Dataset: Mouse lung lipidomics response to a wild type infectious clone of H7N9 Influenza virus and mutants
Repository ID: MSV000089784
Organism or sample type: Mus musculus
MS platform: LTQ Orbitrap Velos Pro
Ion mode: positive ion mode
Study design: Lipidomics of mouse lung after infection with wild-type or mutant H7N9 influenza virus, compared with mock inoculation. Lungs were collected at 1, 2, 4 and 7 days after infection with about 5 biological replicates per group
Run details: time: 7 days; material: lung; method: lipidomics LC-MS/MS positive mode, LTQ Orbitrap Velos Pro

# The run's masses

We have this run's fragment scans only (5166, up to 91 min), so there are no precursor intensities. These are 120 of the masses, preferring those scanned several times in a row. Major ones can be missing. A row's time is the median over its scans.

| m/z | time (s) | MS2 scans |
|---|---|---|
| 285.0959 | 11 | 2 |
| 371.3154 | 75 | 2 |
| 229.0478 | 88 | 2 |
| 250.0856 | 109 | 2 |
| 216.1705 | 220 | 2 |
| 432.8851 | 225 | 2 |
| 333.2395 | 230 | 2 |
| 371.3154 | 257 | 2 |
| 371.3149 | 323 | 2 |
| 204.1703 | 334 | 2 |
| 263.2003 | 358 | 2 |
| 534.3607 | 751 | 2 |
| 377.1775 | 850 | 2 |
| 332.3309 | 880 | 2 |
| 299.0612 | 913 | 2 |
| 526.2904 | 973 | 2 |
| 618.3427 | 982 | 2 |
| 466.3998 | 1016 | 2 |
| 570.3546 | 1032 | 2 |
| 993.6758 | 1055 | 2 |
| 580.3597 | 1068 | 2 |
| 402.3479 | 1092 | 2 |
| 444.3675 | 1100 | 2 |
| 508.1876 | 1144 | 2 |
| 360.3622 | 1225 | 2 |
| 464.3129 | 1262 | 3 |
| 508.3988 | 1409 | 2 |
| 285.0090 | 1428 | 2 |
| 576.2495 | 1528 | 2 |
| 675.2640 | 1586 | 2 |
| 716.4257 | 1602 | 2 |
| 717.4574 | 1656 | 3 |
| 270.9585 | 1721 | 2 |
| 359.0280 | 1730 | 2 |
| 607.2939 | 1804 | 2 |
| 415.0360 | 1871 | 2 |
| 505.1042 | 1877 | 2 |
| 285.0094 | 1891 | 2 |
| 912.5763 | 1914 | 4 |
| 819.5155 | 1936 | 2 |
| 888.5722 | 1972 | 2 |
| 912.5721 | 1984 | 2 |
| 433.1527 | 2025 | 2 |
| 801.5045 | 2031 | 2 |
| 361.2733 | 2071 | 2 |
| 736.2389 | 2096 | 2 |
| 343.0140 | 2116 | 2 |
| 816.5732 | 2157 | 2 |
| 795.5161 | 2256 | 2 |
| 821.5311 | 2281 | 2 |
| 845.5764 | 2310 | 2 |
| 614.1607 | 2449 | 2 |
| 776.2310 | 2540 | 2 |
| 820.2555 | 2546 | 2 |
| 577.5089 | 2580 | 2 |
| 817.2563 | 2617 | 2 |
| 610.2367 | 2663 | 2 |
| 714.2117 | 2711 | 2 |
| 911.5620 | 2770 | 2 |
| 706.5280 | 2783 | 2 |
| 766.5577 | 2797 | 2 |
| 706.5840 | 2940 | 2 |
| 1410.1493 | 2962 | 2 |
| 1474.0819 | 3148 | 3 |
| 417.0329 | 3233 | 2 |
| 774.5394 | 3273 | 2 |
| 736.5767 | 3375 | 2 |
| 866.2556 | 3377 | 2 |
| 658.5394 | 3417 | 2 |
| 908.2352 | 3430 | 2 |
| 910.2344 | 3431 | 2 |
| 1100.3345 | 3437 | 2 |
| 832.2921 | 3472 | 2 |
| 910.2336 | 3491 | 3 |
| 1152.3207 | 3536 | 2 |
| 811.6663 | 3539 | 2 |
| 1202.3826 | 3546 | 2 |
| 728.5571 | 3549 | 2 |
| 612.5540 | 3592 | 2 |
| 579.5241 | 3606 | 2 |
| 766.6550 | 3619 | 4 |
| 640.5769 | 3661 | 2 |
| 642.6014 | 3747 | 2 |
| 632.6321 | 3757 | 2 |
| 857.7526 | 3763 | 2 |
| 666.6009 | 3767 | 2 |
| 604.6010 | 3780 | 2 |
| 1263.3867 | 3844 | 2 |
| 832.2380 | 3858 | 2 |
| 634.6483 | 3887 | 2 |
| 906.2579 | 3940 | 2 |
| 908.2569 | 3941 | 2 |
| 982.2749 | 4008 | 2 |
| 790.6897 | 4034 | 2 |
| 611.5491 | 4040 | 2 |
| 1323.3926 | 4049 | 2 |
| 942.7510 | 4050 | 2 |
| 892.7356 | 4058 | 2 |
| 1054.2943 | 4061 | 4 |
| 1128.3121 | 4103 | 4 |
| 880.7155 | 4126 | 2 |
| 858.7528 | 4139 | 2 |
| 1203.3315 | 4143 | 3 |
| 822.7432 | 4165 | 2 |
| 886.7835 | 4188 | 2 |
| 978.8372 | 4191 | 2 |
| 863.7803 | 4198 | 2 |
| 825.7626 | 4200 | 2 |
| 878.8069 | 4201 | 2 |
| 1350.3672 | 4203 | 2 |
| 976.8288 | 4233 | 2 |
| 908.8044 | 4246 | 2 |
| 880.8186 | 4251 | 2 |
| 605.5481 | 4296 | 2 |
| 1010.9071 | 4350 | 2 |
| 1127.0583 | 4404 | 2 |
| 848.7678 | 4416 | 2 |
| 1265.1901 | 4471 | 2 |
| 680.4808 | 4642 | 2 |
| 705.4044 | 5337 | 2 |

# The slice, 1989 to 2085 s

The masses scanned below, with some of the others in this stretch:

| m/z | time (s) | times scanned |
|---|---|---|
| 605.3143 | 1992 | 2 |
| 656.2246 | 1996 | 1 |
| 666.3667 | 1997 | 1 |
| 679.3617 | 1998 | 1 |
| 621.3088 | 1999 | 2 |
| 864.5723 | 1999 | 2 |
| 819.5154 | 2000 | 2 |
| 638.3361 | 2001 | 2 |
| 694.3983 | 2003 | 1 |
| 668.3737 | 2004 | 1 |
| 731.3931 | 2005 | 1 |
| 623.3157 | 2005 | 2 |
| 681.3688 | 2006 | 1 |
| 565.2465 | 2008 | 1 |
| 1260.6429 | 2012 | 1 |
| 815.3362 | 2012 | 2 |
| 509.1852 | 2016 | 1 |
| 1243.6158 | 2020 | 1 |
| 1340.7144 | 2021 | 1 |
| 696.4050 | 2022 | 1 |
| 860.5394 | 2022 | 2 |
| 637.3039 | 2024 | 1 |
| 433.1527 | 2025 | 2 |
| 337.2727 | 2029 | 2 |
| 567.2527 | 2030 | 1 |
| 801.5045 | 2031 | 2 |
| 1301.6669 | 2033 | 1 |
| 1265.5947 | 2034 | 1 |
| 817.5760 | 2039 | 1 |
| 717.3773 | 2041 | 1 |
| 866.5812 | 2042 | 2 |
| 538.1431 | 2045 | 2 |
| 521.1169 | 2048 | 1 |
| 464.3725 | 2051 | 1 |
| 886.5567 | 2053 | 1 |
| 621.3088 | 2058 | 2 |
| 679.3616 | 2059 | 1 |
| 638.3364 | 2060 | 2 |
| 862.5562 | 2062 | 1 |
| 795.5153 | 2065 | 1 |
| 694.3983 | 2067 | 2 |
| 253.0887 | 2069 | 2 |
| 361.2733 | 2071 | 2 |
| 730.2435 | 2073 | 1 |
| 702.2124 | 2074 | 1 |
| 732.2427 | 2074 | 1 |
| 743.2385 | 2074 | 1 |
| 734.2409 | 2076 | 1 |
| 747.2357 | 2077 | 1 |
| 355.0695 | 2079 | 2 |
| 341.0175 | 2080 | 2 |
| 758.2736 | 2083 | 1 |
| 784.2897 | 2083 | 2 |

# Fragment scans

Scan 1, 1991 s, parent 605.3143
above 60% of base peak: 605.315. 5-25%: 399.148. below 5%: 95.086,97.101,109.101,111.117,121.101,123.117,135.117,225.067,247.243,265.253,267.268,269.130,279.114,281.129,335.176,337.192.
[M+H]+ of C33H50O6P2; best candidate, uncertain: Bis (2,4-di-tert-butylphenyl) pentaerythritol diphosphite, CC(C)(C)c1ccc(OP2OCC3(CO2)COP(Oc2ccc(C(C)(C)C)cc2C(C)(C)C)OC3)c(C(C)(C)C)c1. (p = 0.52).
Ranked candidates for C33H50O6P2 [M+H]+: 52% Bis (2,4-di-tert-butylphenyl) pentaerythritol diphosphite, CC(C)(C)c1ccc(OP2OCC3(CO2)COP(Oc2ccc(C(C)(C)C)cc2C(C)(C)C)OC3)c(C(C)(C)C)c1; 4% CC(C)Cc1ccc(OP2OCC3(CO2)COP(Oc2ccc(C(C)(C)C)cc2C(C)(C)C)OC3)c(C(C)(C)C)c1; 44% not listed
Annotated peaks: 95.086 C7H11+; 97.101 C7H13+; 109.101 C8H13+; 111.117 C8H15+; 121.101 C9H13+; 123.117 C9H15+; 135.117 C10H15+; 225.067 C11H14O3P+; 247.243 C18H31+; 265.253 C18H33O+; 267.268 C18H35O+; 269.130 C14H22O3P+; 279.114 C15H20O3P+; 281.129 C15H22O3P+; 335.176 C19H28O3P+; 337.192 C19H30O3P+; 399.148 C19H29O5P2+; 605.315 C33H51O6P2+ precursor

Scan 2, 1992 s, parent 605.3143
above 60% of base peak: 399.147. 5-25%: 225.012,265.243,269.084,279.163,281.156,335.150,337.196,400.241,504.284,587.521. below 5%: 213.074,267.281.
C33H51O6P2+; most likely C33H50O6P2 as [M+H]+. No structure assigned. A better scan would help confirm this. (p = 0.72).
Annotated peaks: 399.147 C19H29O5P2+; 400.241 C28H32O2+•

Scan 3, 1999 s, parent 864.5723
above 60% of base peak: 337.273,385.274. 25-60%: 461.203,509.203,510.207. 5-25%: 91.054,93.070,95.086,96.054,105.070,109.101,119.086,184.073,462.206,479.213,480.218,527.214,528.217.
By mass alone: 119.086 C9H11+, 109.101 C8H13+, 105.070 C8H9+, 95.086 C7H11+, 93.070 C7H9+, 91.054 C7H7+.

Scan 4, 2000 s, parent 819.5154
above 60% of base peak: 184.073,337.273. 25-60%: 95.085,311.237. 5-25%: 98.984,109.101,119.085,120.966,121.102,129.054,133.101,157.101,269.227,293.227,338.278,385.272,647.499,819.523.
By mass alone: 157.101 C12H13+, 133.101 C10H13+, 119.085 C9H11+, 109.101 C8H13+, 95.085 C7H11+.

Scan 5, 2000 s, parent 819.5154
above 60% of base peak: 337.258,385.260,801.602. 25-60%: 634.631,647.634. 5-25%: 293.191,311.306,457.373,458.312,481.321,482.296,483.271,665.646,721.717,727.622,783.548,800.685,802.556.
Tentative composition C46H76O10P+.
Annotated peaks: 293.191 C21H25O+; 337.258 C17H37O6+; 385.260 C21H37O6+; 482.296 C30H43O3P+•; 483.271 C22H44O9P+

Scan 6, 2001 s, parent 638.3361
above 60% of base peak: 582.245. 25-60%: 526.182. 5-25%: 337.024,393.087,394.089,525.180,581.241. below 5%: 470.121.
Tentative composition C33H54NO7P2+. Another ion of the same compound would help confirm this. Some main peaks are unassigned, so the spectrum may be mixed.

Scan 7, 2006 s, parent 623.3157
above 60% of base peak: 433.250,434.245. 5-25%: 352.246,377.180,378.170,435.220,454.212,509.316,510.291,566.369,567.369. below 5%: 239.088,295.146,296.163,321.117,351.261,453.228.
C33H51O7P2+; most likely C33H50O7P2 as [M+H]+. No structure assigned. What was isolated is the M+2 isotope of that ion. (p = 0.78)

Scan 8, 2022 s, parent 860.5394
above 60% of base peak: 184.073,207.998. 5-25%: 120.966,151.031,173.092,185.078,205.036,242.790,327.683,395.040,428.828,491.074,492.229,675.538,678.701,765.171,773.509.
Tentative composition C46H80NNaO10P+. Another ion of the same compound would help confirm this. (p = 0.68).
Annotated peaks: 207.998 C3H8NNaO6P+

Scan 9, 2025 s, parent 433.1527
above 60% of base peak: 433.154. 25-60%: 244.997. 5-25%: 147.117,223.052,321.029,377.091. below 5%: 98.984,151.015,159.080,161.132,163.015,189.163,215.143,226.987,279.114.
Neutral losses: C4H8 to 377.091. By mass alone: 161.132 C12H17+, 147.117 C11H15+. Formula candidates: C19H31O7P2+, score 0.26.

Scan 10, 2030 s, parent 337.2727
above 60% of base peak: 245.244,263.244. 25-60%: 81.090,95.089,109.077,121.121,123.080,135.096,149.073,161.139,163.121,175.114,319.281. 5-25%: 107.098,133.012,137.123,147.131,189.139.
Tentative composition C21H37O3+. Some main peaks are unassigned, so the spectrum may be mixed.

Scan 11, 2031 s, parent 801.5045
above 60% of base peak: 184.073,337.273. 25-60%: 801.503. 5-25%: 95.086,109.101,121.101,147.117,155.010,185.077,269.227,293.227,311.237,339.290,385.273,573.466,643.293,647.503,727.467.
By mass alone: 147.117 C11H15+, 121.101 C9H13+, 109.101 C8H13+, 95.086 C7H11+.

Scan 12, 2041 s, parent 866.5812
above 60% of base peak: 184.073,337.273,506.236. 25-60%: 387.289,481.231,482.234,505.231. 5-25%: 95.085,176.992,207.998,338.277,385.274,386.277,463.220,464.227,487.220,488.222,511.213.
By mass alone: 95.085 C7H11+.

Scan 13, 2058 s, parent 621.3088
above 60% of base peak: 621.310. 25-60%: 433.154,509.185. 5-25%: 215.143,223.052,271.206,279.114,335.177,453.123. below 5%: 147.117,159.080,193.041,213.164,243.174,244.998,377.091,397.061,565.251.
C33H51O7P2+; most likely C33H50O7P2 as [M+H]+. No structure assigned. (p = 0.96).
Annotated peaks: 147.117 C11H15+; 159.080 C11H11O+; 213.164 C16H21+; 215.143 C15H19O+; 223.052 C11H12O3P+; 243.174 C17H23O+; 244.998 C5H11O7P2+; 271.206 C19H27O+; 279.114 C15H20O3P+; 335.177 C19H28O3P+; 377.091 C15H23O7P2+; 397.061 C17H19O7P2+; 433.154 C19H31O7P2+; 453.123 C21H27O7P2+; 509.185 C25H35O7P2+; 621.310 C33H51O7P2+ precursor

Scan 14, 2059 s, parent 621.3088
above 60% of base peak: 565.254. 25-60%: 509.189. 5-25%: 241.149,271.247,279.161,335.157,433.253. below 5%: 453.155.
Ion formula C33H51O7P2+; adduct and structure open. A better scan would help confirm this.

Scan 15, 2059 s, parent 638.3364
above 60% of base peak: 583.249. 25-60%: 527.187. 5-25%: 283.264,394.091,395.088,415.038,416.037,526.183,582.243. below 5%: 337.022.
Tentative composition C33H54NO7P2+. Another ion of the same compound would help confirm this. Some main peaks are unassigned, so the spectrum may be mixed.

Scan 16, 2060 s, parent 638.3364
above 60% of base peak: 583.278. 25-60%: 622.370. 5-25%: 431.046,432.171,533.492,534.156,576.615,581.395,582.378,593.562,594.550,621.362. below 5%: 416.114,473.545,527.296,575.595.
Tentative composition C33H54NO7P2+. Another ion of the same compound would help confirm this.

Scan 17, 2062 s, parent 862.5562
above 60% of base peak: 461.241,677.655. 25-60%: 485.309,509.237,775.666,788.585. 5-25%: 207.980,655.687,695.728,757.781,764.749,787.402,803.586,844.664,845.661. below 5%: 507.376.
Tentative composition C48H81NO10P+. Another ion of the same compound would help confirm this.

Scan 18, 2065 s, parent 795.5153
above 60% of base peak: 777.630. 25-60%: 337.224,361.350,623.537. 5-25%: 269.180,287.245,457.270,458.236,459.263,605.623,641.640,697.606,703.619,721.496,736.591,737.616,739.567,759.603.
Ion formula C44H76O10P+; adduct and structure open. A better scan would help confirm this.

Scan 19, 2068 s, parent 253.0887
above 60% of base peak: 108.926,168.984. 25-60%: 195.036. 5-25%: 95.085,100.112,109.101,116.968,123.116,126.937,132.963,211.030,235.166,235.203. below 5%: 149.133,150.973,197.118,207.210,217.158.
By mass alone: 123.116 C9H15+, 109.101 C8H13+, 95.085 C7H11+.

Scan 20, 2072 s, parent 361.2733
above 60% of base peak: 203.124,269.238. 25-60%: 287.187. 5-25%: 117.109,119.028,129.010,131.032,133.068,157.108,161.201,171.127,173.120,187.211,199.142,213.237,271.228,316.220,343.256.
Ion formula C23H37O3+; adduct and structure open. A better scan would help confirm this. Some main peaks are unassigned, so the spectrum may be mixed.

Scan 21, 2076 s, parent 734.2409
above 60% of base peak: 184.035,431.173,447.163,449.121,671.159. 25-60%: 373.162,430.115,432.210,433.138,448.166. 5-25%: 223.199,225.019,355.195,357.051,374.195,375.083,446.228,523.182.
Formula candidates: C36H41NNaO14+, score 0.15.

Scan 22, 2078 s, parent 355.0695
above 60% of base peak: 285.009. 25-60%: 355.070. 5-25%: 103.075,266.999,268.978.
Likely siloxane background ion. (p = 0.95)

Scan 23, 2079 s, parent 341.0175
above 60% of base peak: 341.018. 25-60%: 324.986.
Formula candidates: C14H14ClN2O2S2+, score 0.27.

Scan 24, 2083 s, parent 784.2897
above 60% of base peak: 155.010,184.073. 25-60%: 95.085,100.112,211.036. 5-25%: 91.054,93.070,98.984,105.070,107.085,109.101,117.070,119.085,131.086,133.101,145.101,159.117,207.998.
By mass alone: 159.117 C12H15+, 145.101 C11H13+, 133.101 C10H13+, 131.086 C10H11+, 119.085 C9H11+, 117.070 C9H9+, 109.101 C8H13+, 107.085 C8H11+, 105.070 C8H9+, 100.112 C6H14N+, 95.085 C7H11+, 93.070 C7H9+, 91.054 C7H7+. Possible markers: 91.054 (benzyl or tropylium).

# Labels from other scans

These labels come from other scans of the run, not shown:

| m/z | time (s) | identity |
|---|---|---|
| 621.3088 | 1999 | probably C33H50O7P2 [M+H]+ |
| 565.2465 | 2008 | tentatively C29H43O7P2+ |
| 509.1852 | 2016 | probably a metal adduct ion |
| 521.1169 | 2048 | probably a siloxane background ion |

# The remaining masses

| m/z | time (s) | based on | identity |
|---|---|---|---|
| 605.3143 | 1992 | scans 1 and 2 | tentatively Bis (2,4-di-tert-butylphenyl) pentaerythritol diphosphite, C33H50O6P2 [M+H]+, usually a lab contaminant |
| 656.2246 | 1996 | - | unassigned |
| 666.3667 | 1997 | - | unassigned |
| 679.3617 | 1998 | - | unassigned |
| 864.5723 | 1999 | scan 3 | unassigned |
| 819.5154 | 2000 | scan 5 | tentatively C46H76O10P+ |
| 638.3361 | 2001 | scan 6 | tentatively C33H54NO7P2+ (the spectrum may be mixed) |
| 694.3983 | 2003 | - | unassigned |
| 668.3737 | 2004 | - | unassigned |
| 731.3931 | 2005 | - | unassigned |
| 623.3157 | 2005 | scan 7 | perhaps an isotope peak of C33H51O7P2+ |
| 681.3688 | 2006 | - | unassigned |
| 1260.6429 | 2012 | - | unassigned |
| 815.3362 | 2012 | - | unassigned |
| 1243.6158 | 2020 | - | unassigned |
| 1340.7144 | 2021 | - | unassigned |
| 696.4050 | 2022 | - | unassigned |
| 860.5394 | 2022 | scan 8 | tentatively C46H80NNaO10P+ |
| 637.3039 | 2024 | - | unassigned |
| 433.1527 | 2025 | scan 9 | unassigned |
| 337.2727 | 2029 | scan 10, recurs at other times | tentatively C21H37O3+ (the spectrum may be mixed) (perhaps background, or a peak's tail) |
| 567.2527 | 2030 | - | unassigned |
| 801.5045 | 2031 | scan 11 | unassigned |
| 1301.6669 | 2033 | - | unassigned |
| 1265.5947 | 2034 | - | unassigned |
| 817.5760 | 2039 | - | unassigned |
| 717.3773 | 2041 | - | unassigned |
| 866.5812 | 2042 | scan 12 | unassigned |
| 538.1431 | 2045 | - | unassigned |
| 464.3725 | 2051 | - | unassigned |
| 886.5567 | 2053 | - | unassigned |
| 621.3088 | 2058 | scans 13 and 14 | probably C33H50O7P2 [M+H]+ |
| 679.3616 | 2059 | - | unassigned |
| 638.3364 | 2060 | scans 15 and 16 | tentatively C33H54NO7P2+ (the spectrum may be mixed) |
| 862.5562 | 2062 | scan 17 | tentatively C48H81NO10P+ |
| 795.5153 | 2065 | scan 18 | probably C44H76O10P+ |
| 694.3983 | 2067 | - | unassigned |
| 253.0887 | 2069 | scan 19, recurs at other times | unassigned (perhaps background, or a peak's tail) |
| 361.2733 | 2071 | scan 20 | probably C23H37O3+ (the spectrum may be mixed) |
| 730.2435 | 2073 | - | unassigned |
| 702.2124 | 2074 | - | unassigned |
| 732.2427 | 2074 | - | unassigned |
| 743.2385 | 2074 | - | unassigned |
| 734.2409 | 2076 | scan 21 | unassigned |
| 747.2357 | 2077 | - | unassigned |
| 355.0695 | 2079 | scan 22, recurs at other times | probably a siloxane background ion (perhaps background, or a peak's tail) |
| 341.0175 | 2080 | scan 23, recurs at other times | unassigned (perhaps background, or a peak's tail) |
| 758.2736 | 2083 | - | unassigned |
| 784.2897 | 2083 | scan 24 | unassigned |